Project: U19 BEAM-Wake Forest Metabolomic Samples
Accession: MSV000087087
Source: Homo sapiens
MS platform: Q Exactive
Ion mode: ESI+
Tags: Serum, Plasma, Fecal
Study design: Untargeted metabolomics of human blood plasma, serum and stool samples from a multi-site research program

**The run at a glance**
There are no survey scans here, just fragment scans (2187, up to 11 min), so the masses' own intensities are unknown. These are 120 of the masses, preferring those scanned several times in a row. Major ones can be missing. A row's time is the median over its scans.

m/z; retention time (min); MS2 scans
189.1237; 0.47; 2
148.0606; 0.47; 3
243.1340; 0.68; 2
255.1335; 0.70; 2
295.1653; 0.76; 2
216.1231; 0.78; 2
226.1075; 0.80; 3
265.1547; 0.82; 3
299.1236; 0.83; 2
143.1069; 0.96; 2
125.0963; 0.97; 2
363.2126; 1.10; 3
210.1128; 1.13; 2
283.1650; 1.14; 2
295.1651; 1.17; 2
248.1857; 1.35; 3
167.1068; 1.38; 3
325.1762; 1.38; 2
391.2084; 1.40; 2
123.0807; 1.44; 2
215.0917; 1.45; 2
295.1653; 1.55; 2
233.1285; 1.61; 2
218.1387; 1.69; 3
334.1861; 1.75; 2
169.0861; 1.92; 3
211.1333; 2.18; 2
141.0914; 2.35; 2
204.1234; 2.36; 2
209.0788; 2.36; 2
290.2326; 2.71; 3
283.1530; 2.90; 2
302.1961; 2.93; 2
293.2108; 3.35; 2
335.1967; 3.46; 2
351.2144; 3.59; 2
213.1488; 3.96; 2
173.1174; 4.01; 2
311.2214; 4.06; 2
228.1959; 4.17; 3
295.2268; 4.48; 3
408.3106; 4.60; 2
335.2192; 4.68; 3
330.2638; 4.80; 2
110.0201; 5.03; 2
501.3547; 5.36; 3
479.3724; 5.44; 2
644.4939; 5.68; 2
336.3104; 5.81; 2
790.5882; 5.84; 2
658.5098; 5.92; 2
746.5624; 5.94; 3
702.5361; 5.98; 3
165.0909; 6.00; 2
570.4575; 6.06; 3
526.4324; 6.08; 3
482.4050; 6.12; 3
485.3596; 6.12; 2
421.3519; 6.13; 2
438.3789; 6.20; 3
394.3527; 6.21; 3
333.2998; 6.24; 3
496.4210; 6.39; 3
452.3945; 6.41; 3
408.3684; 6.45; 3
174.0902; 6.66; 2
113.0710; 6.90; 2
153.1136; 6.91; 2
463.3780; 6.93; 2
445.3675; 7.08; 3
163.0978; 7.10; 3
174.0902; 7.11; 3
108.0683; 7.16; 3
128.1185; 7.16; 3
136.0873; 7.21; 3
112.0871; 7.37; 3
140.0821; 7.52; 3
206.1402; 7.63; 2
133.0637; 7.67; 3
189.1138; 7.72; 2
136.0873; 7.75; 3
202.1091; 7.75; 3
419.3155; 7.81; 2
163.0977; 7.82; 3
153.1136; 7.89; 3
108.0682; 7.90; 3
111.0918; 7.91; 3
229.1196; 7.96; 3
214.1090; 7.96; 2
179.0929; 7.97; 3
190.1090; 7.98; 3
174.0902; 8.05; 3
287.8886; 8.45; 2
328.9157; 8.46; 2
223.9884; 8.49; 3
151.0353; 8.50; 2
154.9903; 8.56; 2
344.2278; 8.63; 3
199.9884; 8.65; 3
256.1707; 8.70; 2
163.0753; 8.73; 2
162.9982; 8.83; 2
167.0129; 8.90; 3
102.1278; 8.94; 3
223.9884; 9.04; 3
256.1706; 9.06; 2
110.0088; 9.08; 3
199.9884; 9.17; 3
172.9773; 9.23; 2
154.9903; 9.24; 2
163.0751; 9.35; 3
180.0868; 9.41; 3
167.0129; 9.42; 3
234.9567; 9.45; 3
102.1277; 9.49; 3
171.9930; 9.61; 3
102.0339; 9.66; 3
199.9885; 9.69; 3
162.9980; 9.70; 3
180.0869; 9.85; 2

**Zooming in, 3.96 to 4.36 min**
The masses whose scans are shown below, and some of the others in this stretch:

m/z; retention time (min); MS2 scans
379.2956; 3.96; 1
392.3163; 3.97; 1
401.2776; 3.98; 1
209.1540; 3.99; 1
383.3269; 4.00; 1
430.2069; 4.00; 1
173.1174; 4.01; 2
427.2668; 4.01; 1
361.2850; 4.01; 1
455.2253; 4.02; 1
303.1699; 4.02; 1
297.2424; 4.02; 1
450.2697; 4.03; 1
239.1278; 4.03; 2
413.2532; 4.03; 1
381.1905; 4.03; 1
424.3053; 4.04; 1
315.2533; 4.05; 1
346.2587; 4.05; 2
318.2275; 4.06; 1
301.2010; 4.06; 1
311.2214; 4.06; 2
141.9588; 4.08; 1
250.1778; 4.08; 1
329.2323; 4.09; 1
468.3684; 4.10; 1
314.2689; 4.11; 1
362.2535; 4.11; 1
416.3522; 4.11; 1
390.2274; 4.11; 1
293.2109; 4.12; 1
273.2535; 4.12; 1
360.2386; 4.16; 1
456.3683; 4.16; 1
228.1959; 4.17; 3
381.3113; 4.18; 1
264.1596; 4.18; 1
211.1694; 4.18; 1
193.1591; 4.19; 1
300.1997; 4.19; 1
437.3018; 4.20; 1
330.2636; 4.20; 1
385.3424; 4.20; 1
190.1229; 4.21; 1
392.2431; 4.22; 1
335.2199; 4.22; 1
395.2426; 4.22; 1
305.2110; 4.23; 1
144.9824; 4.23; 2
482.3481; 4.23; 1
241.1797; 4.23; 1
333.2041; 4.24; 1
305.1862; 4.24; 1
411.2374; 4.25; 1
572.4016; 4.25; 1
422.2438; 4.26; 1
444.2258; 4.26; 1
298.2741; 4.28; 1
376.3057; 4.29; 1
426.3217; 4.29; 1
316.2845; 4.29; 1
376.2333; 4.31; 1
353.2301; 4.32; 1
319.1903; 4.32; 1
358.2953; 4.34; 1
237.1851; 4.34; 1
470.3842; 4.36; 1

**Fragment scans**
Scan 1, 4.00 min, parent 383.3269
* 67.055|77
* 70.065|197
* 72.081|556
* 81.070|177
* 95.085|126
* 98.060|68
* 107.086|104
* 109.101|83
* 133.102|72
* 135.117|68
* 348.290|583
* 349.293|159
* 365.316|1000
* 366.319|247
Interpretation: Ion C22H43N2O3+, likely [M+H]+ of C22H42N2O3; structure open.
Fragment ions:
  67.055 = C5H7+
  70.065 = C4H8N+
  72.081 = C4H10N+
  81.070 = C6H9+
  95.085 = C7H11+
  98.060 = C5H8NO+
  107.086 = C8H11+
  109.101 = C8H13+
  133.102 = C10H13+
  135.117 = C10H15+
  348.290 = C22H38NO2+ loss of H2O + NH3
  365.316 = C22H41N2O2+ loss of H2O

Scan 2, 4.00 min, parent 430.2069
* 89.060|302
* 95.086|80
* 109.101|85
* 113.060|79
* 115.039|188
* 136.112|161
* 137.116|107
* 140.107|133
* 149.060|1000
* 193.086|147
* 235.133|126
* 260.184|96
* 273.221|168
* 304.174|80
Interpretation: Ion C20H32NO9+, likely [M+NH4]+ of C20H28O9; structure open.
Fragment ions:
  89.060 = C4H9O2+
  95.086 = C7H11+
  109.101 = C8H13+
  113.060 = C6H9O2+
  115.039 = C5H7O3+
  149.060 = C9H9O2+
  193.086 = C11H13O3+
  235.133 = C14H19O3+ loss of C6H13NO6
Chance of each structure for C20H28O9 [M+NH4]+:
  0.13 O=C(CCCC(=O)OCCOCCOC(=O)c1ccccc1)OCCOCCO (in silico)
  0.87 other

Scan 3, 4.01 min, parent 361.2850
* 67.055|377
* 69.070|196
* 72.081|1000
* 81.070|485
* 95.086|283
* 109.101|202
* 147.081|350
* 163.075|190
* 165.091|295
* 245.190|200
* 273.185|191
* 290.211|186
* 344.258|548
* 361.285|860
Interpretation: Ion formula probably C22H37N2O2+.
Fragment ions:
  67.055 = C5H7+
  69.070 = C5H9+
  72.081 = C4H10N+
  81.070 = C6H9+
  95.086 = C7H11+
  109.101 = C8H13+
  147.081 = C10H11O+
  163.075 = C10H11O2+ loss of C12H26N2
  165.091 = C10H13O2+ loss of C12H24N2
  245.190 = C17H25O+ loss of C5H12N2O
  273.185 = C18H25O2+ loss of C4H12N2
  290.211 = C18H28NO2+ loss of C4H9N
  344.258 = C22H34NO2+ loss of NH3
  361.285 = precursor

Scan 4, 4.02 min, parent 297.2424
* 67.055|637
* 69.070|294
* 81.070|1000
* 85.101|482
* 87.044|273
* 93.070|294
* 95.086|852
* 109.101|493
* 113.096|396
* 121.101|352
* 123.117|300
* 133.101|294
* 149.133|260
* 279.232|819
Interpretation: A weak lead: FA 18:1;O2, C18H34O4, [M+H-H2O]+.
Fragment ions:
  67.055 = C5H7+
  69.070 = C5H9+
  81.070 = C6H9+
  85.101 = C6H13+
  87.044 = C4H7O2+
  93.070 = C7H9+
  95.086 = C7H11+
  109.101 = C8H13+ loss of C10H20O3
  113.096 = C7H13O+ loss of C11H20O2
  121.101 = C9H13+ loss of C9H20O3
  123.117 = C9H15+ loss of C9H18O3
  133.101 = C10H13+
  149.133 = C11H17+ loss of C7H16O3
  279.232 = C18H31O2+ loss of H2O

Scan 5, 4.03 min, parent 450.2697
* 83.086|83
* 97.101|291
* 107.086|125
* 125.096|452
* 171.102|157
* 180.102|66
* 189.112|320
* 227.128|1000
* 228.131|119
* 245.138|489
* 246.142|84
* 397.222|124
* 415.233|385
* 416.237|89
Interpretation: Ion formula probably C21H40NO9+.
Fragment ions:
  83.086 = C6H11+
  97.101 = C7H13+
  107.086 = C8H11+
  125.096 = C8H13O+
  171.102 = C9H15O3+
  180.102 = C10H14NO2+
  189.112 = C9H17O4+
  227.128 = C12H19O4+
  245.138 = C12H21O5+
  397.222 = C21H33O7+ loss of 2 H2O + NH3
  415.233 = C21H35O8+ loss of H2O + NH3

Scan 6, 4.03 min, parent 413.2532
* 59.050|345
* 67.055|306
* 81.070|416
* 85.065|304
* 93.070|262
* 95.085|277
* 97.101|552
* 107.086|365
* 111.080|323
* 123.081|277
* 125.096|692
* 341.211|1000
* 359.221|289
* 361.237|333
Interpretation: Ion C22H37O7+, likely [M+H]+ of C22H36O7; structure open.
Fragment ions:
  59.050 = C3H7O+
  67.055 = C5H7+
  81.070 = C6H9+
  85.065 = C5H9O+
  93.070 = C7H9+
  95.085 = C7H11+
  97.101 = C7H13+
  107.086 = C8H11+
  111.080 = C7H11O+
  123.081 = C8H11O+
  125.096 = C8H13O+
  341.211 = C22H29O3+

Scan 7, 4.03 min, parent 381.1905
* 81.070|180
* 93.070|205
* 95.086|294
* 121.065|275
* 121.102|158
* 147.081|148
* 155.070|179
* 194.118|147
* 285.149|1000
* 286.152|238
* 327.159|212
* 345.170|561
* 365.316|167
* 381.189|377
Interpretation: Ion formula probably C20H29O7+.
Fragment ions:
  81.070 = C6H9+
  93.070 = C7H9+
  95.086 = C7H11+
  121.065 = C8H9O+
  121.102 = C9H13+
  147.081 = C10H11O+
  155.070 = C8H11O3+
  285.149 = C18H21O3+
  327.159 = C20H23O4+ loss of 3 H2O
  345.170 = C20H25O5+ loss of 2 H2O
  381.189 = precursor

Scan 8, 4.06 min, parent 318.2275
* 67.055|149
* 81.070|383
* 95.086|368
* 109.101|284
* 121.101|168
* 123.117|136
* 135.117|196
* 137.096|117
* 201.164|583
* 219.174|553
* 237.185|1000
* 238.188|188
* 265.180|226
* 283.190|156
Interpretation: Ion C16H32NO5+, likely [M+NH4]+ of C16H28O5; structure open.
Fragment ions:
  67.055 = C5H7+
  81.070 = C6H9+
  95.086 = C7H11+
  109.101 = C8H13+
  121.101 = C9H13+
  123.117 = C9H15+ loss of C7H17NO5
  135.117 = C10H15+
  137.096 = C9H13O+
  201.164 = C15H21+
  219.174 = C15H23O+
  237.185 = C15H25O2+
  265.180 = C16H25O3+ loss of 2 H2O + NH3
  283.190 = C16H27O4+ loss of H2O + NH3

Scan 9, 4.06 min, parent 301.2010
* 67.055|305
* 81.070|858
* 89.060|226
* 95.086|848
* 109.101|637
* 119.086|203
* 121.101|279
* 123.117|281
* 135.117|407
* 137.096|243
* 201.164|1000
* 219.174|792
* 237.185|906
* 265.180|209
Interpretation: Appears at about the same time as scan 8, and together they fit one molecule, C16H28O5, as [M+NH4]+ there and [M+H]+ here. So this ion is probably C16H29O5+.
Fragment ions:
  67.055 = C5H7+
  81.070 = C6H9+
  89.060 = C4H9O2+
  95.086 = C7H11+
  109.101 = C8H13+ loss of C8H16O5
  119.086 = C9H11+
  121.101 = C9H13+ loss of C7H16O5
  123.117 = C9H15+ loss of C7H14O5
  135.117 = C10H15+ loss of C6H14O5
  137.096 = C9H13O+ loss of C7H16O4
  201.164 = C15H21+
  219.174 = C15H23O+
  237.185 = C15H25O2+ loss of CH2O2 + H2O
  265.180 = C16H25O3+ loss of 2 H2O
Chance of each structure for C16H28O5 [M+H]+:
  0.11 O=C(O)CCCCCCCC(=O)CCCCCCC(=O)O (in silico)
  0.89 other

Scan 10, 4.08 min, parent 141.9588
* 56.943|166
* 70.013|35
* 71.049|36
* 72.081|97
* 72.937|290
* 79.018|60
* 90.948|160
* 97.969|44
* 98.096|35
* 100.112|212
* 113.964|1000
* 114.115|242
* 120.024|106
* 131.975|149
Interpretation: Likely inorganic or metal-containing ion.

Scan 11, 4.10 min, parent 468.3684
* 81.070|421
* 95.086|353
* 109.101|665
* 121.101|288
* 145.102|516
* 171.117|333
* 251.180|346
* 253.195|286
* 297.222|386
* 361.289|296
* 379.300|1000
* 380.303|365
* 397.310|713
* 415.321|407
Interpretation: Ion C27H50NO5+, likely [M+NH4]+ of C27H46O5; structure open.
Fragment ions:
  81.070 = C6H9+
  95.086 = C7H11+
  109.101 = C8H13+
  121.101 = C9H13+
  145.102 = C11H13+
  171.117 = C13H15+
  251.180 = C19H23+
  253.195 = C19H25+
  379.300 = C27H39O+
  397.310 = C27H41O2+
  415.321 = C27H43O3+ loss of 2 H2O + NH3

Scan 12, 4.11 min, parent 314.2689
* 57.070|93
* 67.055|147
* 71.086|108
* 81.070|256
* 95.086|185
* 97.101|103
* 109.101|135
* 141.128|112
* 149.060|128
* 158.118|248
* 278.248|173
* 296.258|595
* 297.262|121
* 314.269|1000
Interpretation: The ion is C18H36NO3+.
Fragment ions:
  57.070 = C4H9+
  67.055 = C5H7+
  71.086 = C5H11+
  81.070 = C6H9+
  95.086 = C7H11+
  97.101 = C7H13+
  109.101 = C8H13+
  141.128 = C9H17O+ loss of C9H19NO2
  158.118 = C8H16NO2+ loss of C10H20O
  278.248 = C18H32NO+ loss of 2 H2O
  296.258 = C18H34NO2+ loss of H2O
  314.269 = precursor

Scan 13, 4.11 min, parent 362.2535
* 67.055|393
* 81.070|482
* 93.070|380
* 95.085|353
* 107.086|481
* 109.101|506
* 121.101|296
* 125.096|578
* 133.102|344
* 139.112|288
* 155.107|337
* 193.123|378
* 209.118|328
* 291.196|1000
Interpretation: Ion C18H36NO6+, likely [M+NH4]+ of C18H32O6; structure open.
Fragment ions:
  67.055 = C5H7+
  81.070 = C6H9+
  93.070 = C7H9+
  95.085 = C7H11+
  107.086 = C8H11+
  109.101 = C8H13+
  121.101 = C9H13+
  125.096 = C8H13O+
  133.102 = C10H13+
  139.112 = C9H15O+
  155.107 = C9H15O2+
  193.123 = C12H17O2+
  291.196 = C18H27O3+

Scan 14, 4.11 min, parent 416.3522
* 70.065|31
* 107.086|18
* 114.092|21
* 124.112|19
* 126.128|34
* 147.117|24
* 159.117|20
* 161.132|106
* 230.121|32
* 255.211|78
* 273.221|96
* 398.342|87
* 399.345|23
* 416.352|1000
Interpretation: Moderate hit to Tomatidine, CC1CCC2(NC1)OC1CC3C4CCC5CC(O)CCC5(C)C4CCC3(C)C1C2C; C27H45NO2 as [M+H]+. The formula is firmer than the structure.
Fragment ions:
  70.065 = C4H8N+
  107.086 = C8H11+
  114.092 = C6H12NO+
  124.112 = C8H14N+
  126.128 = C8H16N+
  147.117 = C11H15+
  159.117 = C12H15+
  161.132 = C12H17+
  255.211 = C19H27+ loss of C8H19NO2
  273.221 = C19H29O+ loss of C8H17NO
  398.342 = C27H44NO+ loss of H2O
  416.352 = precursor

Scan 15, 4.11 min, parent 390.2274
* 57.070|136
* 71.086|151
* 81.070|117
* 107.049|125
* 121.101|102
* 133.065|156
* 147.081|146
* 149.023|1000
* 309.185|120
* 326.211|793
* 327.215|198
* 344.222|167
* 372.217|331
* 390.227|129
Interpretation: The ion is C22H32NO5+.
Fragment ions:
  57.070 = C4H9+
  71.086 = C5H11+
  81.070 = C6H9+
  107.049 = C7H7O+
  121.101 = C9H13+
  133.065 = C9H9O+
  147.081 = C10H11O+
  149.023 = C8H5O3+
  309.185 = C21H25O2+
  326.211 = C21H28NO2+ loss of CH2O2 + H2O
  344.222 = C21H30NO3+ loss of CH2O2
  372.217 = C22H30NO4+ loss of H2O
  390.227 = precursor

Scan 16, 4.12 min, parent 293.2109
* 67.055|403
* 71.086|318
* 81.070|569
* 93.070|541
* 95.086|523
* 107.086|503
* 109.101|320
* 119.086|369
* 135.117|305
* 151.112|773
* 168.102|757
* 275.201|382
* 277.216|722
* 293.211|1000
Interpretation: The ion is C18H29O3+.
Fragment ions:
  67.055 = C5H7+
  71.086 = C5H11+
  81.070 = C6H9+
  93.070 = C7H9+
  95.086 = C7H11+ loss of C11H18O3
  107.086 = C8H11+ loss of C10H18O3
  109.101 = C8H13+ loss of C10H16O3
  119.086 = C9H11+ loss of C9H18O3
  135.117 = C10H15+ loss of C8H14O3
  151.112 = C10H15O+ loss of C8H14O2
  275.201 = C18H27O2+ loss of H2O
  293.211 = precursor

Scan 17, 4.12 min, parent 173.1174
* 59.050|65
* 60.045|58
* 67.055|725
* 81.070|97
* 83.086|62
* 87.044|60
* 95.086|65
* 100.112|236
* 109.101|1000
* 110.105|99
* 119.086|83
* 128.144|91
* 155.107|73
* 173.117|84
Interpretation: The ion is C9H17O3+.
Fragment ions:
  59.050 = C3H7O+ loss of C6H10O2
  67.055 = C5H7+ loss of C4H10O3
  81.070 = C6H9+ loss of C3H8O3
  83.086 = C6H11+ loss of C3H6O3
  87.044 = C4H7O2+ loss of C5H10O
  95.086 = C7H11+ loss of C2H6O3
  109.101 = C8H13+ loss of CH2O2 + H2O
  119.086 = C9H11+ loss of 3 H2O
  155.107 = C9H15O2+ loss of H2O
  173.117 = precursor

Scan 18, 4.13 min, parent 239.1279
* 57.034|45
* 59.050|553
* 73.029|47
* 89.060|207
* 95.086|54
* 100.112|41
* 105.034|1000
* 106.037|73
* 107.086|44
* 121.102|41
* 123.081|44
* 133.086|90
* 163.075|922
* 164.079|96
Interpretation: Ion C13H19O4+, likely [M+H]+ of C13H18O4; structure open.
Fragment ions:
  57.034 = C3H5O+ loss of C10H14O3
  59.050 = C3H7O+ loss of C10H12O3
  73.029 = C3H5O2+ loss of C10H14O2
  89.060 = C4H9O2+ loss of C9H10O2
  95.086 = C7H11+ loss of C6H8O4
  105.034 = C7H5O+ loss of C6H14O3
  107.086 = C8H11+ loss of C5H8O4
  121.102 = C9H13+ loss of C4H6O4
  123.081 = C8H11O+ loss of C5H8O3
  133.086 = C6H13O3+ loss of C7H6O
  163.075 = C10H11O2+ loss of C3H8O2
Chance of each structure for C13H18O4 [M+H]+:
  0.14 2-[2-(2-methoxyethoxy)ethoxy]-1-phenylethanone, COCCOCCOCC(=O)c1ccccc1
  0.09 1-(2-hydroxypropoxy)propan-2-yl benzoate, CC(O)COCC(C)OC(=O)c1ccccc1
  0.77 other

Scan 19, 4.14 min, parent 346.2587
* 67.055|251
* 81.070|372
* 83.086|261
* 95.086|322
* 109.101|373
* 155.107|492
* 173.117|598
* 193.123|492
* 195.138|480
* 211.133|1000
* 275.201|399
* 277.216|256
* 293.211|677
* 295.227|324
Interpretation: Ion C18H36NO5+, likely [M+NH4]+ of C18H32O5; structure open.
Fragment ions:
  67.055 = C5H7+
  81.070 = C6H9+
  83.086 = C6H11+
  95.086 = C7H11+
  109.101 = C8H13+
  155.107 = C9H15O2+ loss of C9H21NO3
  173.117 = C9H17O3+ loss of C9H19NO2
  275.201 = C18H27O2+
  293.211 = C18H29O3+ loss of 2 H2O + NH3

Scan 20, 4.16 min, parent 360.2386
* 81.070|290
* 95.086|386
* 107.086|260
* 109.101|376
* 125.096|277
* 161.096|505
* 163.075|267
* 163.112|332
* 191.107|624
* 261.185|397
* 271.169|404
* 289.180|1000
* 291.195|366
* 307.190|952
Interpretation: Ion C18H34NO6+, likely [M+NH4]+ of C18H30O6; structure open.
Fragment ions:
  81.070 = C6H9+
  95.086 = C7H11+
  107.086 = C8H11+
  109.101 = C8H13+
  125.096 = C8H13O+
  161.096 = C11H13O+
  163.075 = C10H11O2+
  163.112 = C11H15O+
  191.107 = C12H15O2+
  261.185 = C17H25O2+
  271.169 = C18H23O2+
  289.180 = C18H25O3+
  307.190 = C18H27O4+ loss of 2 H2O + NH3

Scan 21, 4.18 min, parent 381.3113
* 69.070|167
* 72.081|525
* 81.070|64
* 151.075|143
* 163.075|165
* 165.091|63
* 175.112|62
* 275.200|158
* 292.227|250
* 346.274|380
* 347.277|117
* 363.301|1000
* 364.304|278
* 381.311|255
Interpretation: Ion C22H41N2O3+, likely [M+H]+ of C22H40N2O3; structure open.
Fragment ions:
  69.070 = C5H9+
  72.081 = C4H10N+
  81.070 = C6H9+
  151.075 = C9H11O2+
  163.075 = C10H11O2+
  165.091 = C10H13O2+
  175.112 = C12H15O+
  292.227 = C18H30NO2+ loss of C4H11NO
  346.274 = C22H36NO2+ loss of H2O + NH3
  363.301 = C22H39N2O2+ loss of H2O
  381.311 = precursor

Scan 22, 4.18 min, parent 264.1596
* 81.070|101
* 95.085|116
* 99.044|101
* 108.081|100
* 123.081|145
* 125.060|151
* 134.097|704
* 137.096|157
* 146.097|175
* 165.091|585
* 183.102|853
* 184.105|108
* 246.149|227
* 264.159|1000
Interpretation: The ion is C15H22NO3+.
Fragment ions:
  81.070 = C6H9+ loss of C9H13NO3
  95.085 = C7H11+ loss of C8H11NO3
  99.044 = C5H7O2+ loss of C10H15NO
  108.081 = C7H10N+ loss of C8H12O3
  123.081 = C8H11O+ loss of C7H11NO2
  125.060 = C7H9O2+ loss of C8H13NO
  134.097 = C9H12N+ loss of C6H10O3
  137.096 = C9H13O+ loss of C6H9NO2
  146.097 = C10H12N+ loss of C5H10O3
  165.091 = C10H13O2+ loss of C5H9NO
  183.102 = C10H15O3+ loss of C5H7N
  246.149 = C15H20NO2+ loss of H2O
  264.159 = precursor

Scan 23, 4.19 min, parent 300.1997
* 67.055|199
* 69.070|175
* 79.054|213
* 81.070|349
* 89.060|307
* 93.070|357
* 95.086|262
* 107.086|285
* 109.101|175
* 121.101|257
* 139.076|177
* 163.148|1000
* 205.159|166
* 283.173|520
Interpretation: The ion is C16H30NO2S+.
Fragment ions:
  67.055 = C5H7+
  69.070 = C5H9+
  79.054 = C6H7+
  81.070 = C6H9+
  93.070 = C7H9+
  95.086 = C7H11+
  107.086 = C8H11+ loss of C8H19NO2S
  109.101 = C8H13+ loss of C8H17NO2S
  121.101 = C9H13+ loss of C7H17NO2S
  139.076 = C8H11O2+ loss of C8H19NS
  163.148 = C12H19+ loss of C4H11NO2S
  205.159 = C14H21O+
  283.173 = C16H27O2S+ loss of NH3

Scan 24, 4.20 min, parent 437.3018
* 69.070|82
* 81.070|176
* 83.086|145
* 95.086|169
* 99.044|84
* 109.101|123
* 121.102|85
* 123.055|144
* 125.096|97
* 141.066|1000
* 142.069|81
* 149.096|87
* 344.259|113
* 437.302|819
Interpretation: Ion C24H41N2O5+, likely [M+H]+ of C24H40N2O5; structure open. This scan alone may not settle the call.
Fragment ions:
  69.070 = C5H9+
  81.070 = C6H9+
  83.086 = C6H11+
  95.086 = C7H11+
  99.044 = C5H7O2+
  109.101 = C8H13+
  121.102 = C9H13+
  123.055 = C6H7N2O+
  125.096 = C8H13O+
  141.066 = C6H9N2O2+
  149.096 = C10H13O+
  344.259 = C22H34NO2+ loss of C2H7NO3
  437.302 = precursor

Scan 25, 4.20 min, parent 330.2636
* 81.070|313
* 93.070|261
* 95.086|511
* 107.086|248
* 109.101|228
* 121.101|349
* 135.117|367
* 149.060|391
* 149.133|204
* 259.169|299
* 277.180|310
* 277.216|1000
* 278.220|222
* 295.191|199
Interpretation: Ion C18H36NO4+, likely [M+NH4]+ of C18H32O4; structure open.
Fragment ions:
  81.070 = C6H9+
  93.070 = C7H9+
  95.086 = C7H11+
  107.086 = C8H11+
  109.101 = C8H13+
  121.101 = C9H13+
  135.117 = C10H15+
  149.060 = C9H9O2+
  149.133 = C11H17+
  277.216 = C18H29O2+ loss of 2 H2O + NH3

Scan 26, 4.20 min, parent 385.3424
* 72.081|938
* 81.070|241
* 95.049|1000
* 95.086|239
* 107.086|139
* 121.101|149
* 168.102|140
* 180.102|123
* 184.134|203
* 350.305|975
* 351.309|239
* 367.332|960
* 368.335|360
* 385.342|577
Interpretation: Ion C22H45N2O3+, likely [M+H]+ of C22H44N2O3; structure open.
Fragment ions:
  72.081 = C4H10N+
  81.070 = C6H9+
  95.049 = C6H7O+
  95.086 = C7H11+
  107.086 = C8H11+
  121.101 = C9H13+
  168.102 = C9H14NO2+
  180.102 = C10H14NO2+
  184.134 = C10H18NO2+
  350.305 = C22H40NO2+ loss of H2O + NH3
  367.332 = C22H43N2O2+ loss of H2O
  385.342 = precursor

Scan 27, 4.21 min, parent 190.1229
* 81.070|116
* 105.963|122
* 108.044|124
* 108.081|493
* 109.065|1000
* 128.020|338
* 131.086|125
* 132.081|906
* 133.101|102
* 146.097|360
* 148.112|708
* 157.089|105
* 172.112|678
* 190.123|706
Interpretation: Ion C12H16NO+, likely [M+H]+ of C12H15NO; structure open.
Fragment ions:
  81.070 = C6H9+ loss of C6H7NO
  108.044 = C6H6NO+ loss of C6H10
  108.081 = C7H10N+ loss of C5H6O
  109.065 = C7H9O+ loss of C5H7N
  131.086 = C10H11+ loss of C2H5NO
  132.081 = C9H10N+ loss of C3H6O
  133.101 = C10H13+ loss of C2H3NO
  146.097 = C10H12N+ loss of C2H4O
  148.112 = C10H14N+ loss of C2H2O
  157.089 = C11H11N+•
  172.112 = C12H14N+ loss of H2O
  190.123 = precursor

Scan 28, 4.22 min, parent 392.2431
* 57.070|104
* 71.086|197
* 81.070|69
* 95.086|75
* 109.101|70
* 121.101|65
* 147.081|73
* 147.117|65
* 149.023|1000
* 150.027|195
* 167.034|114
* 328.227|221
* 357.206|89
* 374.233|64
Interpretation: The ion is C22H34NO5+.
Fragment ions:
  57.070 = C4H9+
  71.086 = C5H11+
  81.070 = C6H9+
  95.086 = C7H11+
  109.101 = C8H13+
  121.101 = C9H13+
  147.081 = C10H11O+
  147.117 = C11H15+
  149.023 = C8H5O3+
  167.034 = C8H7O4+
  328.227 = C21H30NO2+ loss of CH2O2 + H2O
  357.206 = C22H29O4+ loss of H2O + NH3
  374.233 = C22H32NO4+ loss of H2O

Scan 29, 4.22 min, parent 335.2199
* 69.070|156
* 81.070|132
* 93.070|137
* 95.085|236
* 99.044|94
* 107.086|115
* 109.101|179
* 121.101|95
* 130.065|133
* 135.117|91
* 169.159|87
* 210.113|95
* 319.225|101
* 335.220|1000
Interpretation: Elutes with scan 25, and together they fit one molecule, C18H32O4, as [M+NH4]+ there and [M+Na]+ here. The ion is then C18H32NaO4+.
Fragment ions:
  69.070 = C5H9+
  81.070 = C6H9+
  93.070 = C7H9+
  95.085 = C7H11+
  99.044 = C5H7O2+
  107.086 = C8H11+
  109.101 = C8H13+
  121.101 = C9H13+
  135.117 = C10H15+
  169.159 = C11H21O+ loss of C7H11NaO3
  335.220 = precursor

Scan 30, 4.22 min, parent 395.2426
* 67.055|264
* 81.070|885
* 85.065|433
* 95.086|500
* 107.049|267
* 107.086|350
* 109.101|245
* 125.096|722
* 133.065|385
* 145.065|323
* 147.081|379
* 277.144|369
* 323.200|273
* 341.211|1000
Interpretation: Ion C22H35O6+, likely [M+H]+ of C22H34O6; structure open.
Fragment ions:
  67.055 = C5H7+
  81.070 = C6H9+
  85.065 = C5H9O+
  95.086 = C7H11+
  107.049 = C7H7O+
  107.086 = C8H11+
  109.101 = C8H13+
  125.096 = C8H13O+
  133.065 = C9H9O+
  145.065 = C10H9O+
  147.081 = C10H11O+
  277.144 = C16H21O4+ loss of C6H14O2
  323.200 = C22H27O2+
  341.211 = C22H29O3+ loss of 3 H2O

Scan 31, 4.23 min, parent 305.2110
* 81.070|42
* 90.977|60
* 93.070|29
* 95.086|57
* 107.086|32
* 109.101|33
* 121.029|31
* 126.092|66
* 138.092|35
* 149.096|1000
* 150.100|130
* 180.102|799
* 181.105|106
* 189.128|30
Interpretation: Ion C19H29O3+, likely [M+H]+ of C19H28O3; structure open. Much of the strong signal is not assigned to this ion.

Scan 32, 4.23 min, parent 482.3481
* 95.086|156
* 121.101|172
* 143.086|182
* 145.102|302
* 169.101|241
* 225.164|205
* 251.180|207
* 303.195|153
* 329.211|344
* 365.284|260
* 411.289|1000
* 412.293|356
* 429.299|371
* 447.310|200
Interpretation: Ion C27H48NO6+, likely [M+NH4]+ of C27H44O6; structure open.
Fragment ions:
  95.086 = C7H11+
  121.101 = C9H13+
  143.086 = C11H11+
  145.102 = C11H13+
  169.101 = C13H13+
  225.164 = C17H21+
  251.180 = C19H23+
  365.284 = C26H37O+
  411.289 = C27H39O3+
  429.299 = C27H41O4+ loss of 2 H2O + NH3
  447.310 = C27H43O5+ loss of H2O + NH3
Chance of each structure for C27H44O6 [M+NH4]+:
  0.15 Ecdysone, CC(C(O)CCC(C)(C)O)C1CCC2(O)C3=CC(=O)C4CC(O)C(O)CC4(C)C3CCC12C
  0.08 Ponasterone A, CC(C)CCC(O)C(C)(O)C1CCC2(O)C3=CC(=O)C4CC(O)C(O)CC4(C)C3CCC12C
  0.03 CC(=CCCC(C)C1CCC2C3C(O)CC4CC(O)CC(O)C4(C)C3CC(O)C12C)C(=O)O
  0.74 other

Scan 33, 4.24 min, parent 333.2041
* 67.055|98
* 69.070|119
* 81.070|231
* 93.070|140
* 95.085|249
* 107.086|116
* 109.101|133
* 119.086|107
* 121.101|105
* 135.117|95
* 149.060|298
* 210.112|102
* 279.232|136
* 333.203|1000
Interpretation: Ion formula probably C18H30NaO4+.
Fragment ions:
  67.055 = C5H7+
  69.070 = C5H9+
  81.070 = C6H9+
  93.070 = C7H9+
  95.085 = C7H11+
  107.086 = C8H11+
  109.101 = C8H13+
  119.086 = C9H11+
  121.101 = C9H13+
  135.117 = C10H15+ loss of C8H15NaO4
  149.060 = C9H9O2+
  333.203 = precursor

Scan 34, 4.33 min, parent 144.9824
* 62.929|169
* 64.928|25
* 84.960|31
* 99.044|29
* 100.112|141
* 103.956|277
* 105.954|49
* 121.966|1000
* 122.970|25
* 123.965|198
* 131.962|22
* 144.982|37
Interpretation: Likely inorganic or metal-containing ion.

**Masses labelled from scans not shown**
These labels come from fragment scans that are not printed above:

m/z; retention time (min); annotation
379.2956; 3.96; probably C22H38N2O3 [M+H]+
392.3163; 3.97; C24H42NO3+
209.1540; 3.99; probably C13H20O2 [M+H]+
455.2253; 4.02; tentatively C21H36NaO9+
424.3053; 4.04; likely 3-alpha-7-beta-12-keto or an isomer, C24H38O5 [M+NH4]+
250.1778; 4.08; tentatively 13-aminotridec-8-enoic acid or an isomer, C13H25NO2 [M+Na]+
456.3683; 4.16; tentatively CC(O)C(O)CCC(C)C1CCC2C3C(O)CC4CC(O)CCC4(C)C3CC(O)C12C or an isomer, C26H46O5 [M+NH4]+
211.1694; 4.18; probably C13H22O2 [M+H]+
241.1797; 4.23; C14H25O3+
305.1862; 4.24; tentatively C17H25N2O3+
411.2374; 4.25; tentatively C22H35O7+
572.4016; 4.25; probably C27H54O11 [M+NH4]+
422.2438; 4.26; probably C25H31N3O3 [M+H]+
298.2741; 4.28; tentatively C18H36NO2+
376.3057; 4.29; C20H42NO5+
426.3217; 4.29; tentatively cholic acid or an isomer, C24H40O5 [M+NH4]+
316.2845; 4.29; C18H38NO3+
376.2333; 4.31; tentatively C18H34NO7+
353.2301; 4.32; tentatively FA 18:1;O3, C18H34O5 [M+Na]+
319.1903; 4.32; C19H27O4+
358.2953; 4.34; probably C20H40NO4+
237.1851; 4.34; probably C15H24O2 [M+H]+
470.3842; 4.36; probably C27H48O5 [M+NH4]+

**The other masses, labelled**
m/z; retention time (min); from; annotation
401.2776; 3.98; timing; probably [M+Na]+ of the molecule that gives 379.2956 (C22H38N2O3)
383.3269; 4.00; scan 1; probably C22H42N2O3 [M+H]+
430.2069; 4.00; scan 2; probably C20H28O9 [M+NH4]+
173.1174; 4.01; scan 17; C9H17O3+
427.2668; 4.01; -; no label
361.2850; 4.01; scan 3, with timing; probably [M+H-H2O]+ of the molecule that gives 379.2956 (C22H38N2O3)
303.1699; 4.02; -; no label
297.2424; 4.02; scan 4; tentatively FA 18:1;O2, C18H34O4 [M+H-H2O]+
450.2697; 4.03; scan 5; tentatively C21H40NO9+
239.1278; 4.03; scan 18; probably C13H18O4 [M+H]+
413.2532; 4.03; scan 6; probably C22H36O7 [M+H]+
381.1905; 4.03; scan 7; tentatively C20H29O7+
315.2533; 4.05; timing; probably [M+H]+ of the molecule that gives 297.2424 (tentatively FA 18:1;O2)
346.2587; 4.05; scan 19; probably C18H32O5 [M+NH4]+
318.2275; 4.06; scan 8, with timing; probably [M+NH4]+ of the molecule that gives 301.2010 (C16H28O5)
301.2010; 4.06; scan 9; probably C16H28O5 [M+H]+
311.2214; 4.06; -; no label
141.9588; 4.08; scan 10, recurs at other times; probably an inorganic or metal-containing ion (perhaps background, or a peak's tail)
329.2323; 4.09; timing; probably [M+H]+ of the molecule that gives 346.2587 (C18H32O5)
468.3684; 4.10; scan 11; probably C27H46O5 [M+NH4]+
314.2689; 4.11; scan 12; C18H36NO3+
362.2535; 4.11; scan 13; probably C18H32O6 [M+NH4]+
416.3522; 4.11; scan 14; tentatively Tomatidine or an isomer, C27H45NO2 [M+H]+
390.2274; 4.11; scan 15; C22H32NO5+
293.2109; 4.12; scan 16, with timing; probably [M+H-2H2O]+ of the molecule that gives 346.2587 (C18H32O5)
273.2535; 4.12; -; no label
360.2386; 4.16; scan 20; probably C18H30O6 [M+NH4]+
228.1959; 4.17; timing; probably [M+NH4]+ of the molecule that gives 211.1694 (C13H22O2)
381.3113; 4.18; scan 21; probably C22H40N2O3 [M+H]+
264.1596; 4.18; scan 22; C15H22NO3+
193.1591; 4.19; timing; probably [M+H-H2O]+ of the molecule that gives 211.1694 (C13H22O2)
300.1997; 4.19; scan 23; C16H30NO2S+
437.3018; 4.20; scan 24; probably C24H40N2O5 [M+H]+
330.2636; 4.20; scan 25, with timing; probably [M+NH4]+ of the molecule that gives 335.2199 (C18H32O4)
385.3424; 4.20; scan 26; probably C22H44N2O3 [M+H]+
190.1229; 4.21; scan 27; probably C12H15NO [M+H]+
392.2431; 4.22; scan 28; C22H34NO5+
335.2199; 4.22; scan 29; probably C18H32O4 [M+Na]+
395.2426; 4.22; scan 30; probably C22H34O6 [M+H]+
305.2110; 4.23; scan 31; probably C19H28O3 [M+H]+ (the spectrum may be mixed)
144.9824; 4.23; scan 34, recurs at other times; probably an inorganic or metal-containing ion (perhaps background, or a peak's tail)
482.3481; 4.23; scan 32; probably C27H44O6 [M+NH4]+
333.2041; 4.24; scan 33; tentatively C18H30NaO4+
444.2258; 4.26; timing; probably [M+Na]+ of the molecule that gives 422.2438 (C25H31N3O3)

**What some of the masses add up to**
- At 3.96 min, 3 masses probably come from one molecule, C22H38N2O3: 379.2956 [M+H]+, 401.2776 [M+Na]+ and 361.2850 [M+H-H2O]+.
- At 4.02 min, 2 masses probably come from one molecule, tentatively FA 18:1;O2 (C18H34O4): 297.2424 [M+H-H2O]+ and 315.2533 [M+H]+.
- At 4.05 min, 3 masses probably come from one molecule, C18H32O5: 346.2587 [M+NH4]+, 329.2323 [M+H]+ and 293.2109 [M+H-2H2O]+.
- At 4.06 min, 2 masses probably come from one molecule, C16H28O5: 301.2010 [M+H]+ and 318.2275 [M+NH4]+.
- At 4.18 min, 3 masses probably come from one molecule, C13H22O2: 211.1694 [M+H]+, 228.1959 [M+NH4]+ and 193.1591 [M+H-H2O]+.
- At 4.22 min, 2 masses probably come from one molecule, C18H32O4: 335.2199 [M+Na]+ and 330.2636 [M+NH4]+.
- At 4.26 min, 2 masses probably come from one molecule, C25H31N3O3: 422.2438 [M+H]+ and 444.2258 [M+Na]+.